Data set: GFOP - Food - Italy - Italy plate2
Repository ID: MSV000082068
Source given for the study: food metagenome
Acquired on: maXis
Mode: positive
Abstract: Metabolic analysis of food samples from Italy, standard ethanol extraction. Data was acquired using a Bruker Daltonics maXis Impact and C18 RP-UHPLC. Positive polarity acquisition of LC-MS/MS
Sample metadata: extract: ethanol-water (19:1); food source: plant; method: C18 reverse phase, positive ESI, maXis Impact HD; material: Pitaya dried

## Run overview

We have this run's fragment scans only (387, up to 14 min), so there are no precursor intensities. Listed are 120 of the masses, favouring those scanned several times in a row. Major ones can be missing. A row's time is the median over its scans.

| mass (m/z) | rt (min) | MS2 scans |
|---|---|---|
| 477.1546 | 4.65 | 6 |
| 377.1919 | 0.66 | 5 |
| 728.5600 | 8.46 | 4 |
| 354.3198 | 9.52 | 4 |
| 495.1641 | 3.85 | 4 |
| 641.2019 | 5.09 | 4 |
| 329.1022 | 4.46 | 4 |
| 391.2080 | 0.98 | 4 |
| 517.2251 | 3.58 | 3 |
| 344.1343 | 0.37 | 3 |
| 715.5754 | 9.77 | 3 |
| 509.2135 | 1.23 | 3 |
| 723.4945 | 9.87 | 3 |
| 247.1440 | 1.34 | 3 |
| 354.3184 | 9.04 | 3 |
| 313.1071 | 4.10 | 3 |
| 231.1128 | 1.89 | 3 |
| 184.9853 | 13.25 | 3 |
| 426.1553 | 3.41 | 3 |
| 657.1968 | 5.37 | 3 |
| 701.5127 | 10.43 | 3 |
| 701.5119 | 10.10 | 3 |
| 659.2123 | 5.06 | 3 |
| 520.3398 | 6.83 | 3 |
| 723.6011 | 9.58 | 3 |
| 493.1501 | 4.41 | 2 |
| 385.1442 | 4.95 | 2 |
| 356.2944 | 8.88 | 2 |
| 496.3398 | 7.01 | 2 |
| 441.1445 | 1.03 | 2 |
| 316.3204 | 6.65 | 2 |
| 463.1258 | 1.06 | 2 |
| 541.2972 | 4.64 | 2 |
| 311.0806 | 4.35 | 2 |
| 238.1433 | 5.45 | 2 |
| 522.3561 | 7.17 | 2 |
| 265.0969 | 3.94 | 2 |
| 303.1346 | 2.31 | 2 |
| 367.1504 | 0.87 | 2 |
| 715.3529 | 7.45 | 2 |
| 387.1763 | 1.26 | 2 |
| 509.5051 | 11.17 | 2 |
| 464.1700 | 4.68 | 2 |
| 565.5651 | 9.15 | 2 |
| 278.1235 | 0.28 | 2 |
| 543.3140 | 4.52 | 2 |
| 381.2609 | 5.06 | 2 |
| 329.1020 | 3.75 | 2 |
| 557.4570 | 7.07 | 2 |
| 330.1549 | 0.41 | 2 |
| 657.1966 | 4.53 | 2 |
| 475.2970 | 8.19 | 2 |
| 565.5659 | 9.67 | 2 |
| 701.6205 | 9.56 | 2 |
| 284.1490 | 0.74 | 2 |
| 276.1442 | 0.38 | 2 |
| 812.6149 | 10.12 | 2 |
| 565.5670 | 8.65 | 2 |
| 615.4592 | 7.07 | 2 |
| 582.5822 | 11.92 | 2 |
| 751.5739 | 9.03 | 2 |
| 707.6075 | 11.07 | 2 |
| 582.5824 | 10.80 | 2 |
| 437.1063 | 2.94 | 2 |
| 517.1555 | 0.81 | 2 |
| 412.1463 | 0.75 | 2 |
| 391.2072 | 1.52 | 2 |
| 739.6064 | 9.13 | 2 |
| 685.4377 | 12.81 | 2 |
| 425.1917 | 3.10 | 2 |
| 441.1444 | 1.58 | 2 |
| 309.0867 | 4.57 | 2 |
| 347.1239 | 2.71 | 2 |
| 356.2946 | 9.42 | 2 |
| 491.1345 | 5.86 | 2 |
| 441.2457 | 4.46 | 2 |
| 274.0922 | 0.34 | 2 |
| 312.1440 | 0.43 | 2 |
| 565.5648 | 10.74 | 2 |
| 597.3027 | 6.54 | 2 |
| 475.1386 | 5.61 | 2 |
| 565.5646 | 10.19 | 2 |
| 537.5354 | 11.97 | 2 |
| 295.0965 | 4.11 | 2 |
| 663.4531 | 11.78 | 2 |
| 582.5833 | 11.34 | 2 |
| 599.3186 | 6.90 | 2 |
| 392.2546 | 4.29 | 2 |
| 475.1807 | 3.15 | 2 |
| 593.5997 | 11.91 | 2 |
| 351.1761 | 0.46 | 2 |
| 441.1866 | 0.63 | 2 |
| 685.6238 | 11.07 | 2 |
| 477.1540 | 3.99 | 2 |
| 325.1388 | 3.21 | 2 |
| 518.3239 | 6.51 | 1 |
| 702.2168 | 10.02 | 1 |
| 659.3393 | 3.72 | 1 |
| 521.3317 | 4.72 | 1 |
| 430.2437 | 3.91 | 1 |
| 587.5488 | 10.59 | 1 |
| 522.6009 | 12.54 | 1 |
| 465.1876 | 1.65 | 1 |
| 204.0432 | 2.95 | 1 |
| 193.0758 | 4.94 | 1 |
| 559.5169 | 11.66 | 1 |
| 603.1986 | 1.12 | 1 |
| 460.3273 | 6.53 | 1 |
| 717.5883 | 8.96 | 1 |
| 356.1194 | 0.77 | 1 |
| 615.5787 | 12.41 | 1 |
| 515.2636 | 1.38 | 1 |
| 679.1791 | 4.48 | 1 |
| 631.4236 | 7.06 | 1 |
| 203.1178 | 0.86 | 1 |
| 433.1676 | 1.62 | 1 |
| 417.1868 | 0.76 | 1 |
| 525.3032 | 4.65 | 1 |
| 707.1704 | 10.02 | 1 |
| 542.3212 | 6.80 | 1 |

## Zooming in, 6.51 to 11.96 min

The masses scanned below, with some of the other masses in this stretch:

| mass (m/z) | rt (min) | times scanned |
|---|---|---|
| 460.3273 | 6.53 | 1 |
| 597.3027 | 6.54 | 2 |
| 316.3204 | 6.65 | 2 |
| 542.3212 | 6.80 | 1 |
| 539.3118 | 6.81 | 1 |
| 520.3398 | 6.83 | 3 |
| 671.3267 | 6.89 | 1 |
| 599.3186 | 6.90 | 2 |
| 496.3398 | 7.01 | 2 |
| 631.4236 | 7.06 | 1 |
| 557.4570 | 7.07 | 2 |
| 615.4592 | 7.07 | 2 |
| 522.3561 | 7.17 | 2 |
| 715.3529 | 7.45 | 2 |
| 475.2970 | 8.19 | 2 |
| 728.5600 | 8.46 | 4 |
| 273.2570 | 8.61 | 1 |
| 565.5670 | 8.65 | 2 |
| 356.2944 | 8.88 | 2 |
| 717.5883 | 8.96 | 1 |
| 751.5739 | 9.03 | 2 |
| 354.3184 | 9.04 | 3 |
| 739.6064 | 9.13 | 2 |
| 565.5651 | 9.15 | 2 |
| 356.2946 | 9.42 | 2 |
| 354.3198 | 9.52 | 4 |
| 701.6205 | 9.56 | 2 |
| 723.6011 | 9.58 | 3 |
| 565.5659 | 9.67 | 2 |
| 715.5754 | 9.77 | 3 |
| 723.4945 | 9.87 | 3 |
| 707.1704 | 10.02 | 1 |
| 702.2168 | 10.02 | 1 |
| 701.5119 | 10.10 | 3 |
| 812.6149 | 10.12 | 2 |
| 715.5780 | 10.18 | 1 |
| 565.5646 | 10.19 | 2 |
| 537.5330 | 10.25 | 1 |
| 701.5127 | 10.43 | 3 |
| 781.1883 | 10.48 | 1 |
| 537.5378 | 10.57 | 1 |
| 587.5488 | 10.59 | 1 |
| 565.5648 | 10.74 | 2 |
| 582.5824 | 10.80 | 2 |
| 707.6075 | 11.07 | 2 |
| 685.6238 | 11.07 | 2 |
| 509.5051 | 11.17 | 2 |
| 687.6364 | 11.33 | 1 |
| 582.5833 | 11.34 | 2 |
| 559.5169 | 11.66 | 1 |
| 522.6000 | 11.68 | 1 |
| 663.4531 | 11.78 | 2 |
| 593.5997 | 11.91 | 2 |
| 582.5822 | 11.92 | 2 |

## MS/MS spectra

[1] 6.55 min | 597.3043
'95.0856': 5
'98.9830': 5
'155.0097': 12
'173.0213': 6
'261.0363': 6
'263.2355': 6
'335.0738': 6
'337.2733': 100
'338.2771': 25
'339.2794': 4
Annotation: A weak lead: LPI 18:2, C27H49O12P, [M+H]+. (p = 0.67).
Assigned peaks:
- 337.2733: C21H37O3+
- 335.0738: C9H20O11P+
- 261.0363: C6H14O9P+
- 173.0213: C3H10O6P+
- 155.0097: C3H8O5P+
- 95.0856: C7H11+

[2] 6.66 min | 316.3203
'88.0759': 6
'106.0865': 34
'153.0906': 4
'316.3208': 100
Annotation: Tentative composition C19H42NO2+. (p = 0.53).
Assigned peaks:
- 316.3208: precursor
- 106.0865: C4H12NO2+
- 88.0759: C4H10NO+

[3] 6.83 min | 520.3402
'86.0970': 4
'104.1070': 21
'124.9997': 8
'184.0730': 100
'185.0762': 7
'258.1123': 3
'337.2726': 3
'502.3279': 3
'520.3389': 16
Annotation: lysophosphatidylcholine; LPC 18:2; C26H50NO7P; [M+H]+.
Assigned peaks:
- 520.3389: precursor
- 184.0730: C5H15NO4P+
- 124.9997: C2H6O4P+
- 104.1070: C5H14NO+
- 86.0970: C5H12N+

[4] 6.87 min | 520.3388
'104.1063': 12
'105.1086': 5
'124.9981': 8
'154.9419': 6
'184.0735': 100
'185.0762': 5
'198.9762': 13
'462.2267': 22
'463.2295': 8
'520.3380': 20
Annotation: Fragments are those of a lysophosphatidylcholine. Mass fits LPC 18:2, C26H50NO7P, as [M+H]+.
Assigned peaks:
- 520.3380: precursor
- 184.0735: C5H15NO4P+
- 104.1063: C5H14NO+

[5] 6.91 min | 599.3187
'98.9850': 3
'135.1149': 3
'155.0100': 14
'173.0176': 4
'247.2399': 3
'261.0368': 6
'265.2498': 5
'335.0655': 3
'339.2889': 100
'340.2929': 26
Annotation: C27H52O12P+; most likely C27H51O12P as [M+H]+. No structure assigned. (p = 0.99).
Assigned peaks:
- 339.2889: C21H39O3+
- 261.0368: C6H14O9P+
- 155.0100: C3H8O5P+

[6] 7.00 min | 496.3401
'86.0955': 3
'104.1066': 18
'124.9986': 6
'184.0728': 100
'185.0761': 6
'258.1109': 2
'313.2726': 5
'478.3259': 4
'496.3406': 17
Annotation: Level 3: LPC 16:0 | C24H50NO7P | [M+H]+.
Assigned peaks:
- 496.3406: precursor
- 313.2726: C19H37O3+ loss of C5H14NO4P
- 184.0728: C5H15NO4P+
- 104.1066: C5H14NO+

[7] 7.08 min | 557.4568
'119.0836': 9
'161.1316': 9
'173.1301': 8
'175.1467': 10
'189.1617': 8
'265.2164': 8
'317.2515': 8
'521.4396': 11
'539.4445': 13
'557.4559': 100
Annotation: Ion formula C36H61O4+; adduct and structure open.

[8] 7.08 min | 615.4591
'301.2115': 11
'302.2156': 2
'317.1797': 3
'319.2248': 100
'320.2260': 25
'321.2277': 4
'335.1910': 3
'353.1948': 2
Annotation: Ion formula C36H64NaO6+; adduct and structure open. (p = 0.96).
Assigned peaks:
- 319.2248: C18H32NaO3+

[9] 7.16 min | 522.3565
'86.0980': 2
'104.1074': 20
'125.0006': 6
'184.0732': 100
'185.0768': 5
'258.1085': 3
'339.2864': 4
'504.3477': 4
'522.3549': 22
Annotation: LPC 18:1, C26H52NO7P, [M+H]+; lysophosphatidylcholine by its class-specific fragments. Double-bond position and branching are not determined.
Assigned peaks:
- 522.3549: precursor
- 184.0732: C5H15NO4P+
- 125.0006: C2H6O4P+
- 104.1074: C5H14NO+

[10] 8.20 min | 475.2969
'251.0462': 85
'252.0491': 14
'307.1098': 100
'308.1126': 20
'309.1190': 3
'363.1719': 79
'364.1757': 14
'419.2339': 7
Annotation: C28H44O4P+; most likely C28H43O4P as [M+H]+. No structure assigned. (p = 0.90). Likely class: Organic phosphoric acids and derivatives.
Assigned peaks:
- 419.2339: C24H36O4P+ loss of C4H8
- 363.1719: C20H28O4P+ loss of C8H16
- 307.1098: C16H20O4P+ loss of C12H24
- 251.0462: C12H12O4P+

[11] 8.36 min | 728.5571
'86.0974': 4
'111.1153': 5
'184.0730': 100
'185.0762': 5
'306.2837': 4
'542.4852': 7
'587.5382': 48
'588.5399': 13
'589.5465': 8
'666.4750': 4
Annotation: Ion formula C41H79NO7P+; adduct and structure open. (p = 0.98). Likely class: Glycerophospholipids.
Assigned peaks:
- 587.5382: C39H71O3+ loss of C2H8NO4P
- 184.0730: C5H15NO4P+

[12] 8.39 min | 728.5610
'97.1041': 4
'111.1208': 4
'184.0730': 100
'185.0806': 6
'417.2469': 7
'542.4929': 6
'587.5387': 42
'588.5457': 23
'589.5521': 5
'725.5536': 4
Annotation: Ion formula C41H79NO7P+; adduct and structure open. (p = 0.98). Likely class: Glycerophospholipids.
Assigned peaks:
- 588.5457: C35H75NO3P+ loss of C6H4O4
- 587.5387: C39H71O3+ loss of C2H8NO4P
- 542.4929: C36H64NO2+
- 185.0806: C9H13O4+
- 184.0730: C5H15NO4P+

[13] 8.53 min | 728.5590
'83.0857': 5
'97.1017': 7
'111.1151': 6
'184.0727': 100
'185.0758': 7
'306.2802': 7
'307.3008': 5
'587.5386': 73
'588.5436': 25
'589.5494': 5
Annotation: Ion formula C41H79NO7P+; adduct and structure open. (p = 0.98). Likely class: Glycerophospholipids.
Assigned peaks:
- 587.5386: C39H71O3+ loss of C2H8NO4P
- 184.0727: C5H15NO4P+
- 97.1017: C7H13+
- 83.0857: C6H11+

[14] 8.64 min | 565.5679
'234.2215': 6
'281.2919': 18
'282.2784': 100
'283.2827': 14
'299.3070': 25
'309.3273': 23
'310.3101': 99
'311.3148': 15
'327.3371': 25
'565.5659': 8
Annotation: Likely N-[2-(hexadecanoylamino)ethyl]octadecanamide, CCCCCCCCCCCCCCCCCC(=O)NCCNC(=O)CCCCCCCCCCCCCCC or a close isomer (C36H72N2O2, [M+H]+). (p = 0.73).
Assigned peaks:
- 565.5659: precursor
- 327.3371: C20H43N2O+
- 310.3101: C20H40NO+
- 309.3273: C20H41N2+
- 282.2784: C18H36NO+
- 234.2215: C16H28N+

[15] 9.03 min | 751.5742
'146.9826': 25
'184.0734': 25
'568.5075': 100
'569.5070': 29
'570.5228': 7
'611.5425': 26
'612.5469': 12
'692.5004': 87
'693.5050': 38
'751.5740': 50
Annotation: Lipid SM 36:2;O2 (C41H81N2O6P, [M+Na]+); chains and positions are not fixed. (p = 0.90).
Assigned peaks:
- 751.5740: precursor
- 692.5004: C38H72NNaO6P+ loss of C3H9N
- 146.9826: C2H5NaO4P+

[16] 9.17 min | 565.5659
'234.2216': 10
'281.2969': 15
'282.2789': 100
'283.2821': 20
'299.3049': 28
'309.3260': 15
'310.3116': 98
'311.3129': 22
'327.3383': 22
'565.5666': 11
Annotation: Likely N-[2-(hexadecanoylamino)ethyl]octadecanamide, CCCCCCCCCCCCCCCCCC(=O)NCCNC(=O)CCCCCCCCCCCCCCC or a close isomer (C36H72N2O2, [M+H]+).

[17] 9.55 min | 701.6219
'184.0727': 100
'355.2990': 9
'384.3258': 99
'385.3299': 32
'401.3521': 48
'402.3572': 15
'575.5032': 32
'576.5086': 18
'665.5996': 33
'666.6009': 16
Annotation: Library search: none. No formula scored well. Losses from the precursor: 2 H2O to 665.5996.

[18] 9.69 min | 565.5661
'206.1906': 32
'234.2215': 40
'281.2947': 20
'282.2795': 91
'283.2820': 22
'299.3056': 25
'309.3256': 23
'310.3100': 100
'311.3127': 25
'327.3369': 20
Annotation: Likely N-[2-(hexadecanoylamino)ethyl]octadecanamide, CCCCCCCCCCCCCCCCCC(=O)NCCNC(=O)CCCCCCCCCCCCCCC or a close isomer (C36H72N2O2, [M+H]+). (p = 0.71).
Assigned peaks:
- 327.3369: C20H43N2O+
- 310.3100: C20H40NO+
- 309.3256: C20H41N2+
- 299.3056: C18H39N2O+
- 282.2795: C18H36NO+
- 281.2947: C18H37N2+
- 234.2215: C16H28N+
- 206.1906: C14H24N+

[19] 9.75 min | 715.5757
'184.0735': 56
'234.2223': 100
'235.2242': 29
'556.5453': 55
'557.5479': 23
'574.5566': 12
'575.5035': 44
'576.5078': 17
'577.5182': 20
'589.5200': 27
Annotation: Ion formula C40H80N2O6P+; adduct and structure open. (p = 0.99).
Assigned peaks:
- 574.5566: C38H72NO2+ loss of C2H8NO4P
- 556.5453: C38H70NO+
- 234.2223: C16H28N+
- 184.0735: C5H15NO4P+

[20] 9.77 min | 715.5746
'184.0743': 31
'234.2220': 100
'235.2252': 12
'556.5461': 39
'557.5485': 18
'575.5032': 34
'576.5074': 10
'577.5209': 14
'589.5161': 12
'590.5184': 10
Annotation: Ion formula C40H80N2O6P+; adduct and structure open. (p = 0.99). Likely class: Organic phosphoric acids and derivatives.
Assigned peaks:
- 556.5461: C38H70NO+
- 234.2220: C16H28N+

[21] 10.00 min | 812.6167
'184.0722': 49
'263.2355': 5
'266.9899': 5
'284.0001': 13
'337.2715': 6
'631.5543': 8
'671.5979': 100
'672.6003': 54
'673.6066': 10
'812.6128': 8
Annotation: Ion formula C46H87NO8P+; adduct and structure open. (p = 0.98). Likely class: Glycerophospholipids.
Assigned peaks:
- 812.6128: precursor
- 671.5979: C44H79O4+ loss of C2H8NO4P

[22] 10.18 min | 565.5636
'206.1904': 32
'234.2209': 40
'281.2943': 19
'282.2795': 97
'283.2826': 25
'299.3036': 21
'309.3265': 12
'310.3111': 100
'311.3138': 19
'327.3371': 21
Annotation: Likely N-[2-(hexadecanoylamino)ethyl]octadecanamide, CCCCCCCCCCCCCCCCCC(=O)NCCNC(=O)CCCCCCCCCCCCCCC or a close isomer (C36H72N2O2, [M+H]+). (p = 0.71).
Assigned peaks:
- 327.3371: C20H43N2O+
- 310.3111: C20H40NO+
- 309.3265: C20H41N2+
- 282.2795: C18H36NO+
- 281.2943: C18H37N2+
- 234.2209: C16H28N+
- 206.1904: C14H24N+

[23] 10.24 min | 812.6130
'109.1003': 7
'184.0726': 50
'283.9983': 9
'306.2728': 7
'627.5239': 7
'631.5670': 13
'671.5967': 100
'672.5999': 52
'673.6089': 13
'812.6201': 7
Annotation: Ion formula C46H87NO8P+; adduct and structure open. (p = 0.92). Likely class: Glycerophospholipids.
Assigned peaks:
- 812.6201: precursor
- 671.5967: C44H79O4+ loss of C2H8NO4P
- 631.5670: C41H75O4+ loss of C5H12NO4P
- 184.0726: C5H15NO4P+
- 109.1003: C8H13+

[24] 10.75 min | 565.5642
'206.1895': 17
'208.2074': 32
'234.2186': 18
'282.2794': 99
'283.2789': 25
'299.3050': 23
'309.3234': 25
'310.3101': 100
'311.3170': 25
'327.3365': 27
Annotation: [M+H]+ of C36H72N2O2; a weak lead is N-[2-(hexadecanoylamino)ethyl]octadecanamide, CCCCCCCCCCCCCCCCCC(=O)NCCNC(=O)CCCCCCCCCCCCCCC or something close to it. This scan alone may not settle the call. (p = 0.67).
Assigned peaks:
- 327.3365: C20H43N2O+
- 310.3101: C20H40NO+
- 299.3050: C18H39N2O+
- 282.2794: C18H36NO+
- 206.1895: C14H24N+

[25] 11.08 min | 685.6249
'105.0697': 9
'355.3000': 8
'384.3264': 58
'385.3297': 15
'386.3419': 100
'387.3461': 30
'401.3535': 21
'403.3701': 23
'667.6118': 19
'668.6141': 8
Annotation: Tentative composition C44H81N2O3+. (p = 0.59).
Assigned peaks:
- 667.6118: C44H79N2O2+ loss of H2O
- 401.3535: C26H45N2O+
- 386.3419: C26H44NO+
- 384.3264: C26H42NO+
- 355.3000: C25H39O+
- 105.0697: C8H9+
Chance of each structure for C44H80N2O3 [M+H]+:
- CCCCCCCCCCCCCCCCCC(=O)NCc1cccc(CNC(=O)CCCCCCCCCCC(O)CCCCCC)c1, p=26%
- none of these, p=74%

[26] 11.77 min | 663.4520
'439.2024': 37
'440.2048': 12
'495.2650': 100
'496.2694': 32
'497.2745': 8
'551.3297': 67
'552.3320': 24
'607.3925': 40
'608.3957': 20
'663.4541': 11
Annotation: C42H63O4P, seen as [M+H]+. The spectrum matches Tris(2,4-di-tert-butylphenyl)phosphate, CC(C)(C)c1ccc(OP(=O)(Oc2ccc(C(C)(C)C)cc2C(C)(C)C)Oc2ccc(C(C)(C)C)cc2C(C)(C)C)c(C(C)(C)C)c1 (MSI level 2). Class: Organic acids and derivatives / Organic phosphoric acids and derivatives.
Assigned peaks:
- 663.4541: precursor
- 607.3925: C38H56O4P+ loss of C4H8
- 551.3297: C34H48O4P+ loss of C8H16
- 495.2650: C30H40O4P+ loss of C12H24
- 439.2024: C26H32O4P+

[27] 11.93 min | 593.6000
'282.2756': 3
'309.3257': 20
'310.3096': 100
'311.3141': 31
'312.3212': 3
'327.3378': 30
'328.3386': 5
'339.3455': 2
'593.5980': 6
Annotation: Likely CCCCCCCCCCCCCCCCCC(=O)NCCNC(=O)CCCCCCCCCCCCCCCCC or a close isomer (C38H76N2O2, [M+H]+). (p = 0.75). Likely class: Fatty Acyls.
Assigned peaks:
- 593.5980: precursor
- 327.3378: C20H43N2O+
- 310.3096: C20H40NO+
- 309.3257: C20H41N2+

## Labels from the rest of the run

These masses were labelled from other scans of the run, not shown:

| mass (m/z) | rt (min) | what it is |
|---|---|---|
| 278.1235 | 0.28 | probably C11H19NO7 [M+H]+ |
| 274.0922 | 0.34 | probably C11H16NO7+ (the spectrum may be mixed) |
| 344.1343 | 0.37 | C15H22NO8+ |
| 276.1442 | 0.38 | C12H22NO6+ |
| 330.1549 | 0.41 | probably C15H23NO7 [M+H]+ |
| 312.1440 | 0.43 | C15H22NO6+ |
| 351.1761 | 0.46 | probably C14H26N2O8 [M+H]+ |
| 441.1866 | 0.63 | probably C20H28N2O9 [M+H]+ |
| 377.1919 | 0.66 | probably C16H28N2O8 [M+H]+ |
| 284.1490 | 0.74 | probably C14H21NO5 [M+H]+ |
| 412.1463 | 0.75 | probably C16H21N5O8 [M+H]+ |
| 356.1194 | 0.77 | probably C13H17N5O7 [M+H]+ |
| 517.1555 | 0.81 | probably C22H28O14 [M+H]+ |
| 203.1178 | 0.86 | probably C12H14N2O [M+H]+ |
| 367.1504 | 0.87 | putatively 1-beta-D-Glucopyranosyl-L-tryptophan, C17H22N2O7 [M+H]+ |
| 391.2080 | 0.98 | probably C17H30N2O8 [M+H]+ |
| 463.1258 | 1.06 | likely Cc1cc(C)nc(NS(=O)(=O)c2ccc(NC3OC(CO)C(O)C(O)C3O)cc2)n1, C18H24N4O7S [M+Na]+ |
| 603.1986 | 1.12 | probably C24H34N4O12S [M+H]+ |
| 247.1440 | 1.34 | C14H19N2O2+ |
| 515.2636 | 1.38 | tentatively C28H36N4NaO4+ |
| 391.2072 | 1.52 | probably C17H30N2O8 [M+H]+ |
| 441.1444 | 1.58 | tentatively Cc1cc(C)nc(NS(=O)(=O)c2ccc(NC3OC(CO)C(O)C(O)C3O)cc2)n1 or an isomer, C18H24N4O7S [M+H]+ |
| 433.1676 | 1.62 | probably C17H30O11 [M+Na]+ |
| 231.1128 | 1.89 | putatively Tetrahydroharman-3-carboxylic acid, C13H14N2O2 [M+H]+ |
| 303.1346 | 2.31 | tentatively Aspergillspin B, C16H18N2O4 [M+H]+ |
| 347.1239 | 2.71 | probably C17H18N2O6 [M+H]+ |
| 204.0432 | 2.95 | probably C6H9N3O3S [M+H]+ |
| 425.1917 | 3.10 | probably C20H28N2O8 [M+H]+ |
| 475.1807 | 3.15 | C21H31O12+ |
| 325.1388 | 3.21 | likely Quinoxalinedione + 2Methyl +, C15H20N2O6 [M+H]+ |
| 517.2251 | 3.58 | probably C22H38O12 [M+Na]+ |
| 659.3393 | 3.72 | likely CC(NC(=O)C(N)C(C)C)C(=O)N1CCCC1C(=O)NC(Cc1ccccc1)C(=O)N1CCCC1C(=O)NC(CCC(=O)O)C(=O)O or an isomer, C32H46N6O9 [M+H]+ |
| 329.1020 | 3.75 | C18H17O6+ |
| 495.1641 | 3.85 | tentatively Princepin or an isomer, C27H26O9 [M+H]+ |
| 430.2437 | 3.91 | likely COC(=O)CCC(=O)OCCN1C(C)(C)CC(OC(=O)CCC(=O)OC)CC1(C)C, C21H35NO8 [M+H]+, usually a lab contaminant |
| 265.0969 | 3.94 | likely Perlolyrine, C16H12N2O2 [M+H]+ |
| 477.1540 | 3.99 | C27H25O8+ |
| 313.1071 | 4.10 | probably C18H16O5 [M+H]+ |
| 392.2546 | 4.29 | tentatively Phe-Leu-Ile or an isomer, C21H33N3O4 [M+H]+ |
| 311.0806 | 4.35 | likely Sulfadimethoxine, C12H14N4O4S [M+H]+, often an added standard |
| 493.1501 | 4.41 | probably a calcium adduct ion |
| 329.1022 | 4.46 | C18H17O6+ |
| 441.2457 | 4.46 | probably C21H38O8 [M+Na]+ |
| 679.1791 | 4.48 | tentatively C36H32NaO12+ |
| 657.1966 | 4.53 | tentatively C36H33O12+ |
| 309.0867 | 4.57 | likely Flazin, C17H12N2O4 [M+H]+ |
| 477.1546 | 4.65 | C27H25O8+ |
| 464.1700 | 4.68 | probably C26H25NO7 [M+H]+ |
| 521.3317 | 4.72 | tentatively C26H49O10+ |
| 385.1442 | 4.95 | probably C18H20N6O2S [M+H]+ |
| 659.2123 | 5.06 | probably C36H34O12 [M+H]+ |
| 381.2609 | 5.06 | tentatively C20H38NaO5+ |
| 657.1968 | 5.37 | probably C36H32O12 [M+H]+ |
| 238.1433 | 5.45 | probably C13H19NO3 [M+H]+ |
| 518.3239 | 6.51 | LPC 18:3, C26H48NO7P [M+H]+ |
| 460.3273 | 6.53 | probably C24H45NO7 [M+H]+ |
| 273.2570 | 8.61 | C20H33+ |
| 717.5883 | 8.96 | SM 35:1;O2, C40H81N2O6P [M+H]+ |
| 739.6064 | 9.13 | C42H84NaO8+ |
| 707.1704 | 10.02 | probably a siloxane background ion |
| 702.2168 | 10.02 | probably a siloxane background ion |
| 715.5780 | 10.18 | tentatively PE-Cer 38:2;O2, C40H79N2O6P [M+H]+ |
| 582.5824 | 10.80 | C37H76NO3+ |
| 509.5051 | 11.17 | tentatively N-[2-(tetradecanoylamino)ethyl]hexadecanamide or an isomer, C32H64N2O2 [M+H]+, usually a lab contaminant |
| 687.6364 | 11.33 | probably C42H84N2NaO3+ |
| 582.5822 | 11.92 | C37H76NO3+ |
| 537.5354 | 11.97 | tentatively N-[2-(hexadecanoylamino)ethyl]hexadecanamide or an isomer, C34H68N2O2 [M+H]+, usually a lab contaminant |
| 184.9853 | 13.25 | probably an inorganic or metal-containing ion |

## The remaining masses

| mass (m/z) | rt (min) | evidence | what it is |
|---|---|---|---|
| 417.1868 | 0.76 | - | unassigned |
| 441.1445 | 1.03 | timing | probably [M+H]+ of the molecule that gives 463.1258 (C18H24N4O7S) |
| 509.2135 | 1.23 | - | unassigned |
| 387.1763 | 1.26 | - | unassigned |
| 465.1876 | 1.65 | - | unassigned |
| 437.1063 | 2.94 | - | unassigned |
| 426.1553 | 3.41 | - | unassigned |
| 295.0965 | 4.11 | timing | probably [M+H-H2O]+ of the molecule that gives 313.1071 (C18H16O5) |
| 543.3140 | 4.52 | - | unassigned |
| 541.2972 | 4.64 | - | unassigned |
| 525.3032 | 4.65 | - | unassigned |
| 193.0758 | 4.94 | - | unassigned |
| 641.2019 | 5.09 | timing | probably [M+H-H2O]+ of the molecule that gives 659.2123 (C36H34O12) |
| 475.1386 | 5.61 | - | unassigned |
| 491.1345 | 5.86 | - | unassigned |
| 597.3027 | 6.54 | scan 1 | tentatively LPI 18:2, C27H49O12P [M+H]+ |
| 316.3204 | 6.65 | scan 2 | tentatively C19H42NO2+ |
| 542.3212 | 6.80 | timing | probably [M+Na]+ of the molecule that gives 520.3398 (LPC 18:2) |
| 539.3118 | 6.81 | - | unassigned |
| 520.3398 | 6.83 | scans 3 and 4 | LPC 18:2, C26H50NO7P [M+H]+ |
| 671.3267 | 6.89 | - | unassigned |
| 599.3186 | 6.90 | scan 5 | probably C27H51O12P [M+H]+ |
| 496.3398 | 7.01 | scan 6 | LPC 16:0, C24H50NO7P [M+H]+ |
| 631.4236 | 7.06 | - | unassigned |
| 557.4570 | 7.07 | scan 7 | probably C36H61O4+ |
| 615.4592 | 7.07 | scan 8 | C36H64NaO6+ |
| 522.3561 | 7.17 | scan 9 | LPC 18:1, C26H52NO7P [M+H]+ |
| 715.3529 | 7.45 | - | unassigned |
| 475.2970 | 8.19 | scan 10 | probably C28H43O4P [M+H]+ |
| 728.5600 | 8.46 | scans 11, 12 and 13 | C41H79NO7P+ |
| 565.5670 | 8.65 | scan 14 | likely N-[2-(hexadecanoylamino)ethyl]octadecanamide or an isomer, C36H72N2O2 [M+H]+, usually a lab contaminant |
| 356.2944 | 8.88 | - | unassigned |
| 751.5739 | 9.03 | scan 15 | SM 36:2;O2, C41H81N2O6P [M+Na]+ |
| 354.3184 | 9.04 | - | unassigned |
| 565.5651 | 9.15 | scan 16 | likely N-[2-(hexadecanoylamino)ethyl]octadecanamide or an isomer, C36H72N2O2 [M+H]+, usually a lab contaminant |
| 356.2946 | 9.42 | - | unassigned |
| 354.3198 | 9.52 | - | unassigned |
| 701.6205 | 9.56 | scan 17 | unassigned |
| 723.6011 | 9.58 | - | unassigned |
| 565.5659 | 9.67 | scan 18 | likely N-[2-(hexadecanoylamino)ethyl]octadecanamide or an isomer, C36H72N2O2 [M+H]+, usually a lab contaminant |
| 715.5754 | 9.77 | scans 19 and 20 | C40H80N2O6P+ |
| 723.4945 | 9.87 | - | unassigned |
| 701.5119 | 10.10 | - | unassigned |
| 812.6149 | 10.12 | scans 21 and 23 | C46H87NO8P+ |
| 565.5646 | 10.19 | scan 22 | likely N-[2-(hexadecanoylamino)ethyl]octadecanamide or an isomer, C36H72N2O2 [M+H]+, usually a lab contaminant |
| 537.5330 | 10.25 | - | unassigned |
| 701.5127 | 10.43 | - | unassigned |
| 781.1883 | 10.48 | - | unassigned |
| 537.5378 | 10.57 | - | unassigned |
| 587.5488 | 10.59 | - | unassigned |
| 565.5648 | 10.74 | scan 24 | tentatively N-[2-(hexadecanoylamino)ethyl]octadecanamide or an isomer, C36H72N2O2 [M+H]+, usually a lab contaminant |
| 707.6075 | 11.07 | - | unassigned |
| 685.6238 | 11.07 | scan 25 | tentatively C44H81N2O3+ |
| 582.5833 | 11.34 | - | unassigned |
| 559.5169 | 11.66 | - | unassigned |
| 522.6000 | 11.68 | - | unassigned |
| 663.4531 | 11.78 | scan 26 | putatively Tris(2,4-di-tert-butylphenyl)phosphate, C42H63O4P [M+H]+, usually a lab contaminant |
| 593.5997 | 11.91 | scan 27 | likely CCCCCCCCCCCCCCCCCC(=O)NCCNC(=O)CCCCCCCCCCCCCCCCC or an isomer, C38H76N2O2 [M+H]+, usually a lab contaminant |
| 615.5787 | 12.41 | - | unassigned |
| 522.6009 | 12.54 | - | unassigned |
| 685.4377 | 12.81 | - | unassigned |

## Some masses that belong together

- At 1.06 min, 2 masses probably come from one molecule, likely Cc1cc(C)nc(NS(=O)(=O)c2ccc(NC3OC(CO)C(O)C(O)C3O)cc2)n1 (C18H24N4O7S): 463.1258 [M+Na]+ and 441.1445 [M+H]+.
- At 4.10 min, 2 masses probably come from one molecule, C18H16O5: 313.1071 [M+H]+ and 295.0965 [M+H-H2O]+.
- At 5.06 min, 2 masses probably come from one molecule, C36H34O12: 659.2123 [M+H]+ and 641.2019 [M+H-H2O]+.
- At 6.83 min, 2 masses probably come from one molecule, LPC 18:2 (C26H50NO7P): 520.3398 [M+H]+ and 542.3212 [M+Na]+.